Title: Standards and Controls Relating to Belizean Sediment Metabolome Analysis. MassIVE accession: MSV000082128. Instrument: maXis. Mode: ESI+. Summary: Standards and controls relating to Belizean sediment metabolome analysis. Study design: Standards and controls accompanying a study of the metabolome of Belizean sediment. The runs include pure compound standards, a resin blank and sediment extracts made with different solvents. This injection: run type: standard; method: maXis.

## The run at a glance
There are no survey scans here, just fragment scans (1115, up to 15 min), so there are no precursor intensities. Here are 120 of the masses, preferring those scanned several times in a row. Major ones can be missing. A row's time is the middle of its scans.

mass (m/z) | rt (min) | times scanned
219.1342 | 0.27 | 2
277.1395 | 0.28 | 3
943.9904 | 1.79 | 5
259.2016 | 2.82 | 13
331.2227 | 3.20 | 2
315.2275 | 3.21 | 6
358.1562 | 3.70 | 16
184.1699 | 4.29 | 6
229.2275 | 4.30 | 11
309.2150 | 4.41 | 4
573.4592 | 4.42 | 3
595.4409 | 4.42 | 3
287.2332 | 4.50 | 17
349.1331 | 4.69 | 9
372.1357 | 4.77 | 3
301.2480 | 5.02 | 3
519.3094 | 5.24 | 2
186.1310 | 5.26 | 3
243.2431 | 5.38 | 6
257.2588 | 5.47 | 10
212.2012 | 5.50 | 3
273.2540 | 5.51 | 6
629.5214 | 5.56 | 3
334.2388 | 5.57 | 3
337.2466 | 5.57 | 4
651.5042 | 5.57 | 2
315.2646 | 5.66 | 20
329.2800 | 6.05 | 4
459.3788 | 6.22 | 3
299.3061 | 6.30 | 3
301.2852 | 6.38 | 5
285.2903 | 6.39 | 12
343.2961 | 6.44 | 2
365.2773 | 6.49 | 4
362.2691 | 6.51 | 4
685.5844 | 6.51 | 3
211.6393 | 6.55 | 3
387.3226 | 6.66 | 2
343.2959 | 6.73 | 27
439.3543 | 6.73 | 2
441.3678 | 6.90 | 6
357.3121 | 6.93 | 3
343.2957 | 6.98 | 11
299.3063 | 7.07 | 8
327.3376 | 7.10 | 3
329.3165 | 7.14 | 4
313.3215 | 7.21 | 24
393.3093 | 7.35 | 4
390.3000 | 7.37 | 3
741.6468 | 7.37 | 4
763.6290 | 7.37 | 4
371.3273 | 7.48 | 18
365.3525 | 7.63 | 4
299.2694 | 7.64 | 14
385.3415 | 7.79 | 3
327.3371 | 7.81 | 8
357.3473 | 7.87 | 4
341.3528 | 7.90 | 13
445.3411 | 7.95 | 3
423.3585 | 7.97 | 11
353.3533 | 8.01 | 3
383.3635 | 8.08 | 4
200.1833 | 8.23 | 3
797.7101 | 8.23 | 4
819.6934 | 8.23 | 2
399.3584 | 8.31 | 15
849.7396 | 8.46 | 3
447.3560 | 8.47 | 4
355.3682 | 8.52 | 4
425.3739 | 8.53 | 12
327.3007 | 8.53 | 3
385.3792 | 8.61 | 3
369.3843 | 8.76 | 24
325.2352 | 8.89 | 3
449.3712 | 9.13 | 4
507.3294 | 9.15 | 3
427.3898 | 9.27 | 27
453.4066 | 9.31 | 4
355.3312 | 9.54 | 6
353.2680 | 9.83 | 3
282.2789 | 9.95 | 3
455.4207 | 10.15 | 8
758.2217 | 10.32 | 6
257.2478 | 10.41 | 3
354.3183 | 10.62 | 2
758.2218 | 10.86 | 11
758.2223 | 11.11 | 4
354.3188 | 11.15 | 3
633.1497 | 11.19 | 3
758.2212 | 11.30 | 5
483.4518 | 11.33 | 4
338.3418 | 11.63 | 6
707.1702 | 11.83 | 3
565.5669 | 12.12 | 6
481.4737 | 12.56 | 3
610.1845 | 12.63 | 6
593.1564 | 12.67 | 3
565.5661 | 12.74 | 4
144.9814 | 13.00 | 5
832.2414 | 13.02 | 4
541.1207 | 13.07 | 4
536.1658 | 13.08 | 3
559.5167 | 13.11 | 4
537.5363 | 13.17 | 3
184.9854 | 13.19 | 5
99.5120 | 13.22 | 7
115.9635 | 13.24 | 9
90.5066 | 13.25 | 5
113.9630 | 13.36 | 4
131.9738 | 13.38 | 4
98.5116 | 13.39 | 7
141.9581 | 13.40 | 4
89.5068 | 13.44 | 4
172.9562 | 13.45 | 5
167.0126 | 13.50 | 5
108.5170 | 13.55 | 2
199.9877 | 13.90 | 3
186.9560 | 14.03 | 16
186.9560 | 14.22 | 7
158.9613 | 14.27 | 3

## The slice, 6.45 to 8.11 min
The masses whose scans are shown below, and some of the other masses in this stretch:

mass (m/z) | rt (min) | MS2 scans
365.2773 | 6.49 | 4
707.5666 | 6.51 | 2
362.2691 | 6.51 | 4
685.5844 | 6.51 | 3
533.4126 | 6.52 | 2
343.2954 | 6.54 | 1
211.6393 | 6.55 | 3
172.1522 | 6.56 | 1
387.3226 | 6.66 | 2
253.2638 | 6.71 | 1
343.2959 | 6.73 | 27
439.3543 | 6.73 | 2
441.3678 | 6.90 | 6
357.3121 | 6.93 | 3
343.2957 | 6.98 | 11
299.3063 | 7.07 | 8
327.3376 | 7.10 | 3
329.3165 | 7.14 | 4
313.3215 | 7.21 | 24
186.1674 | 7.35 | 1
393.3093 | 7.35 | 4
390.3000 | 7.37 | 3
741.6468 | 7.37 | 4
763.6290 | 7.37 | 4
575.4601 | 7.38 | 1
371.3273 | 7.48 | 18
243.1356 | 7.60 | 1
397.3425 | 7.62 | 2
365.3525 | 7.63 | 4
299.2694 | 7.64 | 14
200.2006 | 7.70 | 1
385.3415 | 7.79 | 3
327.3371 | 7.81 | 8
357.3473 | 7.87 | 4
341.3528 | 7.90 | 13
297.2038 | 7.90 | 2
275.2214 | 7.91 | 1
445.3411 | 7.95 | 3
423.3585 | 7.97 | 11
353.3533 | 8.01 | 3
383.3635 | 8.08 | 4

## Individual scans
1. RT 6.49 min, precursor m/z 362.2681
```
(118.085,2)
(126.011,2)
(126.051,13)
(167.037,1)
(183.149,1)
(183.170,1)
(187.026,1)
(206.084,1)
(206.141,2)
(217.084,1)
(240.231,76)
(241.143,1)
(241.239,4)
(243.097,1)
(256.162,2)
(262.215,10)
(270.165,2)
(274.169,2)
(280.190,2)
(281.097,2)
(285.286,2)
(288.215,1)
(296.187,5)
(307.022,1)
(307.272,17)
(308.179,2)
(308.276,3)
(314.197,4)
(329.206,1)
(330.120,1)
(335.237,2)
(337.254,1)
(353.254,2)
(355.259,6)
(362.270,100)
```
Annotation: Formula candidates: C22H36NO3+ 0.47. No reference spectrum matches.

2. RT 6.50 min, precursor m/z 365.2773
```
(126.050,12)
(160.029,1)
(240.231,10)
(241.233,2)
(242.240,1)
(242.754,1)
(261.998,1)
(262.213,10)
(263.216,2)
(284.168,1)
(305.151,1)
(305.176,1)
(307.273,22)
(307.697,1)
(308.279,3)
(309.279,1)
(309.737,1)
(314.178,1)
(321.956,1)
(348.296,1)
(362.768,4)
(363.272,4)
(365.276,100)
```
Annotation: Tentatively Lauramidopropyl betaine, CCCCCCCCCCCC(=O)NCCC[N+](C)(C)CC(=O)[O-] or a related isomer (C19H38N2O3, [M+Na]+). Likely class: Carboxylic acids and derivatives. Another ion of the same compound would help confirm this.
Annotated peaks: m/z 307.273 C19H35N2O+ | m/z 262.213 C15H29NNaO+ | m/z 240.231 C15H30NO+

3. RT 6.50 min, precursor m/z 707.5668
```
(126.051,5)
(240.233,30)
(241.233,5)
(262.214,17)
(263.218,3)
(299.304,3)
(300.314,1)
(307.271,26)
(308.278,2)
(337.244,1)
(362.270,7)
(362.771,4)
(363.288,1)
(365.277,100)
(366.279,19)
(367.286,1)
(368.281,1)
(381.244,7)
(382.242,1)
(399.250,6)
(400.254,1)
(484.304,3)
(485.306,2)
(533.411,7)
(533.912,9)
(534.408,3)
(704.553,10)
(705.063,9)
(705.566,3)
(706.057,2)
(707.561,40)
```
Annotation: Elutes with scan 2, and together they fit one molecule, C19H38N2O3, as [M+Na]+ there and [2M+Na]+ here. So this ion is probably C38H76N4NaO6+.
Annotated peaks: m/z 707.561 C38H76N4NaO6+ (precursor) | m/z 381.244 C17H34N4NaO4+ | m/z 365.277 C21H37N2O3+ | m/z 307.271 C17H36N2NaO+ | m/z 262.214 C17H28NO+ | m/z 126.051 C4H9NNaO2+

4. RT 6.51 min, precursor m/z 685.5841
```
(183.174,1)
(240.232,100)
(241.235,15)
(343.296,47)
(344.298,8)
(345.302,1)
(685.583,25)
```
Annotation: Appears at about the same time as scan 2, and together they fit one molecule, C19H38N2O3, as [M+Na]+ there and [2M+H]+ here. So this ion is probably C38H77N4O6+.

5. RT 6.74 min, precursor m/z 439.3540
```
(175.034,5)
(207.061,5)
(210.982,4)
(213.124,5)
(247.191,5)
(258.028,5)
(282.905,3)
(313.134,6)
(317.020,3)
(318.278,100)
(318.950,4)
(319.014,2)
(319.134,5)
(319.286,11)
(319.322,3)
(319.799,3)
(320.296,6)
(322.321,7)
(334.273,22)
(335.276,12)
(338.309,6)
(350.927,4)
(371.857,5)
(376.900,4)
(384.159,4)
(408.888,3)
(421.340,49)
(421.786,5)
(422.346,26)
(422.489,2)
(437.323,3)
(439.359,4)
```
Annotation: Precursor loses H2O to 421.340. Formula candidates: C25H47N2O4+ 0.55. Top candidate: [M+H]+ of C25H46N2O4. Under C25H47N2O4+: assigned product ions: 421.340 C25H45N2O3+, 318.278 C21H36NO+. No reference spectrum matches.

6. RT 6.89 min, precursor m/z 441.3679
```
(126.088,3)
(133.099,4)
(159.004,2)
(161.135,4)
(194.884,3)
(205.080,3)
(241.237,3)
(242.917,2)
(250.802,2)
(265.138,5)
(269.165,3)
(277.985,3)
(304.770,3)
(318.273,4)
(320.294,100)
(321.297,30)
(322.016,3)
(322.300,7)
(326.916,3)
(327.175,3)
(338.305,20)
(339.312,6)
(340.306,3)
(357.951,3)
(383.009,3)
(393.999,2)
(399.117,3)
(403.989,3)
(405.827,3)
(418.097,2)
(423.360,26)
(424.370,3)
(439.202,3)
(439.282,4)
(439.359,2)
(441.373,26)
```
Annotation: Tentatively CCCCCCC(O)CC=CCCCCCCCC(=O)NCCC[N+](C)(C)CC(=O)[O-] or a related isomer (C25H48N2O4, [M+H]+). Likely class: Carboxylic acids and derivatives.
Annotated peaks: m/z 320.294 C21H38NO+

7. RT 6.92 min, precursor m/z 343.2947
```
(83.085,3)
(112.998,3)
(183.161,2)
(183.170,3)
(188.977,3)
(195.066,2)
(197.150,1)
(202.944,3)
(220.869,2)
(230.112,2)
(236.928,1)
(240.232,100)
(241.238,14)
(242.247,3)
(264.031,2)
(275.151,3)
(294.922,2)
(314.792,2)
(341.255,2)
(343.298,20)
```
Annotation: Ion formula C19H39N2O3+; adduct and structure open. Likely class: Carboxylic acids and derivatives.
Annotated peaks: m/z 240.232 C15H30NO+

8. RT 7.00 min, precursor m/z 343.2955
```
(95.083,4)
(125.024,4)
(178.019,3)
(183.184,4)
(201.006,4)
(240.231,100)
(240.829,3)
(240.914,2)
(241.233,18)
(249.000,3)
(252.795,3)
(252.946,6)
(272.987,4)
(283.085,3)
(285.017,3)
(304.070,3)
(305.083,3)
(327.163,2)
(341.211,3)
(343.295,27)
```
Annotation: Ion formula C19H39N2O3+; adduct and structure open. Likely class: Carboxylic acids and derivatives.
Annotated peaks: m/z 343.295 C19H39N2O3+ (precursor) | m/z 240.231 C15H30NO+

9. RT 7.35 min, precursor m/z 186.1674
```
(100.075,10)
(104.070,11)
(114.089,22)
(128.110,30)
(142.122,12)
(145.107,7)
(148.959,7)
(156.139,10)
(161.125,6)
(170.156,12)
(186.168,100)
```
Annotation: No formula scored well. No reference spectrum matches.

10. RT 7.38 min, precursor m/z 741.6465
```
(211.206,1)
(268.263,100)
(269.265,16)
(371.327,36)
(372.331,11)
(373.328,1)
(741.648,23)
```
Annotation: Ion formula probably C42H85N4O6+.

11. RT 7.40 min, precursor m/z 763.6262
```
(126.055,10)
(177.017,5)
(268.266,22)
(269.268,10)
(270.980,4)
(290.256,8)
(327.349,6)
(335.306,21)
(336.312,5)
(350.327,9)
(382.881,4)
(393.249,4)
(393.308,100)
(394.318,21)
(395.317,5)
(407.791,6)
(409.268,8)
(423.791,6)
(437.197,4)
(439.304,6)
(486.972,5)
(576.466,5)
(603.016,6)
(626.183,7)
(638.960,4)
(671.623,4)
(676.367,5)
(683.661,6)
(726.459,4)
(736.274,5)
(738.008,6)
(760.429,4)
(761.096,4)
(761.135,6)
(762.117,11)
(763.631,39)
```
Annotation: Ion formula probably C42H84N4NaO6+. This scan alone may not settle the call.
Annotated peaks: m/z 763.631 C42H84N4NaO6+ (precursor) | m/z 576.466 C32H63N3NaO4+ | m/z 439.304 C25H43O6+ | m/z 290.256 C18H32N3+ | m/z 177.017 C9H5O4+

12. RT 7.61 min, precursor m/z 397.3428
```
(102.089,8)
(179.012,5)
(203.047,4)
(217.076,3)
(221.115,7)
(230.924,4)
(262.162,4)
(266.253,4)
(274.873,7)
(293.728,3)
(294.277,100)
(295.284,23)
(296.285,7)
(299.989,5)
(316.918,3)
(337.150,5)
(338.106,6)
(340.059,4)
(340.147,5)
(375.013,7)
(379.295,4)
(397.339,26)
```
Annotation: Formula candidates: C23H45N2O3+ 0.13. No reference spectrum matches.

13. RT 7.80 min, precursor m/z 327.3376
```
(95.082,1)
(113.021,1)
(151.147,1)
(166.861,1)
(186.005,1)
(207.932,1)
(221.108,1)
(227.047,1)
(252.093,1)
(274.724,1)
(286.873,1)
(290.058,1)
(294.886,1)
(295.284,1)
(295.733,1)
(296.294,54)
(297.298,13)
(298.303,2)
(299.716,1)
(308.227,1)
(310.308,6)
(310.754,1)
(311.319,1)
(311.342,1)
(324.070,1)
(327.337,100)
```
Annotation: Precursor loses CH5N to 296.294. Formula candidates: C20H43N2O+ 0.39. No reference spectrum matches.

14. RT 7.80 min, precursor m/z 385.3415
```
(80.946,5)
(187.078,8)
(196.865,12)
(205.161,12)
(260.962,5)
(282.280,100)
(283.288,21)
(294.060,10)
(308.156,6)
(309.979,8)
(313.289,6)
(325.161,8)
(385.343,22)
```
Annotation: Ion formula probably C22H45N2O3+.

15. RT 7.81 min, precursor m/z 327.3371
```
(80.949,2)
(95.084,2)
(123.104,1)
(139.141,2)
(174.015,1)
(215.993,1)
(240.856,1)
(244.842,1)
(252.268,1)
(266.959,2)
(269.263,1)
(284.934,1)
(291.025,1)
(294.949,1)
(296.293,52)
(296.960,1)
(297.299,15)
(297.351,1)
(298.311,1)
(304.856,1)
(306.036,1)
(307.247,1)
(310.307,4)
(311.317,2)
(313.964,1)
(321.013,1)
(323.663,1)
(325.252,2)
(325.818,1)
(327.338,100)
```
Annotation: Precursor loses CH5N to 296.293. Formula candidates: C20H43N2O+ 0.86. Top candidate: [M+H]+ of C20H42N2O. Under C20H43N2O+: assigned product ions: 310.307 C20H40NO+, 296.293 C19H38NO+. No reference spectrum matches.

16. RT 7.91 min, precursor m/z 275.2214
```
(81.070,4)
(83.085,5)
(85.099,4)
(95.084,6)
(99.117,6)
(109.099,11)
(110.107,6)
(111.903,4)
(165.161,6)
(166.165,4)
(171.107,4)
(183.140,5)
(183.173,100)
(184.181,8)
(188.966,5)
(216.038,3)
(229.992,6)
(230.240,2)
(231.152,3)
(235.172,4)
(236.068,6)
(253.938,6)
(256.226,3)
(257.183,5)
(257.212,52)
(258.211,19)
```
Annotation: Ion formula probably C15H31O4+. This spectrum alone may not be enough to confirm it.
Annotated peaks: m/z 183.173 C12H23O+ | m/z 109.099 C8H13+ | m/z 99.117 C7H15+ | m/z 95.084 C7H11+ | m/z 83.085 C6H11+ | m/z 81.070 C6H9+

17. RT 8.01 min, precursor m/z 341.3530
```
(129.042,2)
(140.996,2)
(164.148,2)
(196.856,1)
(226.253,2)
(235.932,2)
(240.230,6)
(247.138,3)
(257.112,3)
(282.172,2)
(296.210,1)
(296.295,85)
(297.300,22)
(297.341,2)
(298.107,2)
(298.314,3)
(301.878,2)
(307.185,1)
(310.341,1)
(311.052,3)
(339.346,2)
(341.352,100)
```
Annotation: Ion formula probably C21H45N2O+. This scan alone may not settle the call.

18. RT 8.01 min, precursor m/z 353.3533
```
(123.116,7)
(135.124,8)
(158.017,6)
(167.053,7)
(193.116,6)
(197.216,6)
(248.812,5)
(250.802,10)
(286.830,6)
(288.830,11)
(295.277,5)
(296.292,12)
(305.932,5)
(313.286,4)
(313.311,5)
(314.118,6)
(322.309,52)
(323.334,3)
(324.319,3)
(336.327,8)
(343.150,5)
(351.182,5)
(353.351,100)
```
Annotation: Ion formula probably C22H45N2O+. This scan alone may not settle the call.

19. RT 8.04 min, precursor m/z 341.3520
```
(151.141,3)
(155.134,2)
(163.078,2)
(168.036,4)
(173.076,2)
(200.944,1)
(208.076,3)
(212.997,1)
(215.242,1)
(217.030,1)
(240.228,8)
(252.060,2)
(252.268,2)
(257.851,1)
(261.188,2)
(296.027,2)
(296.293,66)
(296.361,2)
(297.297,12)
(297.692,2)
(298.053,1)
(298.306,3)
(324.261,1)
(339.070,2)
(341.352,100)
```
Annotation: Ion formula probably C21H45N2O+.
Annotated peaks: m/z 341.352 C21H45N2O+ (precursor) | m/z 296.293 C19H38NO+
Candidates for C21H44N2O [M+H]+, with the chance of each: N-[3-(dimethylamino)propyl]hexadecanamide, CCCCCCCCCCCCCCCC(=O)NCCCN(C)C (0.26) | N-[2-(dimethylamino)ethyl]heptadecanamide, CCCCCCCCCCCCCCCCC(=O)NCCN(C)C (0.11) | N-[2-(dimethylamino)ethyl]-N-methylhexadecanamide, CCCCCCCCCCCCCCCC(=O)N(C)CCN(C)C (0.04) | something else (0.59)

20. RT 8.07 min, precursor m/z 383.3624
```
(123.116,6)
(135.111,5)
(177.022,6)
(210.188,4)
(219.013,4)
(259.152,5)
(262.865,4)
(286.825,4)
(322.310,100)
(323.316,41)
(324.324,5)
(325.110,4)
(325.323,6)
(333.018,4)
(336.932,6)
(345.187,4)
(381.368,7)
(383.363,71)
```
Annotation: Ion formula probably C23H47N2O2+.

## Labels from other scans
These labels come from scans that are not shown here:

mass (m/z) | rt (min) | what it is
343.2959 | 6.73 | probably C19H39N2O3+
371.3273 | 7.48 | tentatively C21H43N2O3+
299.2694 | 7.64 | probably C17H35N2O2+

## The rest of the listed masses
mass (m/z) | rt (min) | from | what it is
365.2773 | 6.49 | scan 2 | tentatively Lauramidopropyl betaine or an isomer, C19H38N2O3 [M+Na]+, usually a lab contaminant
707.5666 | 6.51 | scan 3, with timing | probably [2M+Na]+ of the molecule that gives 365.2773 (tentatively Lauramidopropyl betaine or an isomer), usually a lab contaminant
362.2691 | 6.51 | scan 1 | unlabelled
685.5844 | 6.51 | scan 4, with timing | probably [2M+H]+ of the molecule that gives 365.2773 (tentatively Lauramidopropyl betaine or an isomer), usually a lab contaminant
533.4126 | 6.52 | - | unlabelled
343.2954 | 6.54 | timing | probably [M+H]+ of the molecule that gives 365.2773 (tentatively Lauramidopropyl betaine or an isomer), usually a lab contaminant
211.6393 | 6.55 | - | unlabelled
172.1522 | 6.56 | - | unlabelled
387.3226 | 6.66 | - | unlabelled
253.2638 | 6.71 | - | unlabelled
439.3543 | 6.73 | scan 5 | unlabelled
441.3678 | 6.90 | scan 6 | tentatively CCCCCCC(O)CC=CCCCCCCCC(=O)NCCC[N+](C)(C)CC(=O)[O-] or an isomer, C25H48N2O4 [M+H]+
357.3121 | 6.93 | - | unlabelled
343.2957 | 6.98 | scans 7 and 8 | C19H39N2O3+
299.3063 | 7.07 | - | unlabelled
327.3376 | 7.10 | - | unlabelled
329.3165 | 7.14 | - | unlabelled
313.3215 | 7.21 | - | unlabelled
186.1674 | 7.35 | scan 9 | unlabelled
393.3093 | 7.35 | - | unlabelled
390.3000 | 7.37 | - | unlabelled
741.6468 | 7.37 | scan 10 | tentatively C42H85N4O6+
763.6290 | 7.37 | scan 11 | tentatively C42H84N4NaO6+
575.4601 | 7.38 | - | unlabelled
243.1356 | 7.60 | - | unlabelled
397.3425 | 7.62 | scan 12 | unlabelled
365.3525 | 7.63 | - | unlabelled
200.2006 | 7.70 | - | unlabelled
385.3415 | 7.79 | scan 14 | tentatively C22H45N2O3+
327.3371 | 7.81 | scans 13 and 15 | unlabelled
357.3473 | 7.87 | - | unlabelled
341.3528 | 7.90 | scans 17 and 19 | tentatively C21H45N2O+
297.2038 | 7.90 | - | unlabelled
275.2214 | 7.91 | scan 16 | tentatively C15H31O4+
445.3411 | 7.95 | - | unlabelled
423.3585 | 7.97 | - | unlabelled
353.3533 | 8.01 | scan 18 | tentatively C22H45N2O+
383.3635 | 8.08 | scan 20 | tentatively C23H47N2O2+

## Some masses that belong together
- At 6.49 min, 4 masses probably come from one molecule, tentatively Lauramidopropyl betaine or an isomer (C19H38N2O3), usually a lab contaminant: 365.2773 [M+Na]+, 343.2954 [M+H]+, 685.5844 [2M+H]+ and 707.5666 [2M+Na]+.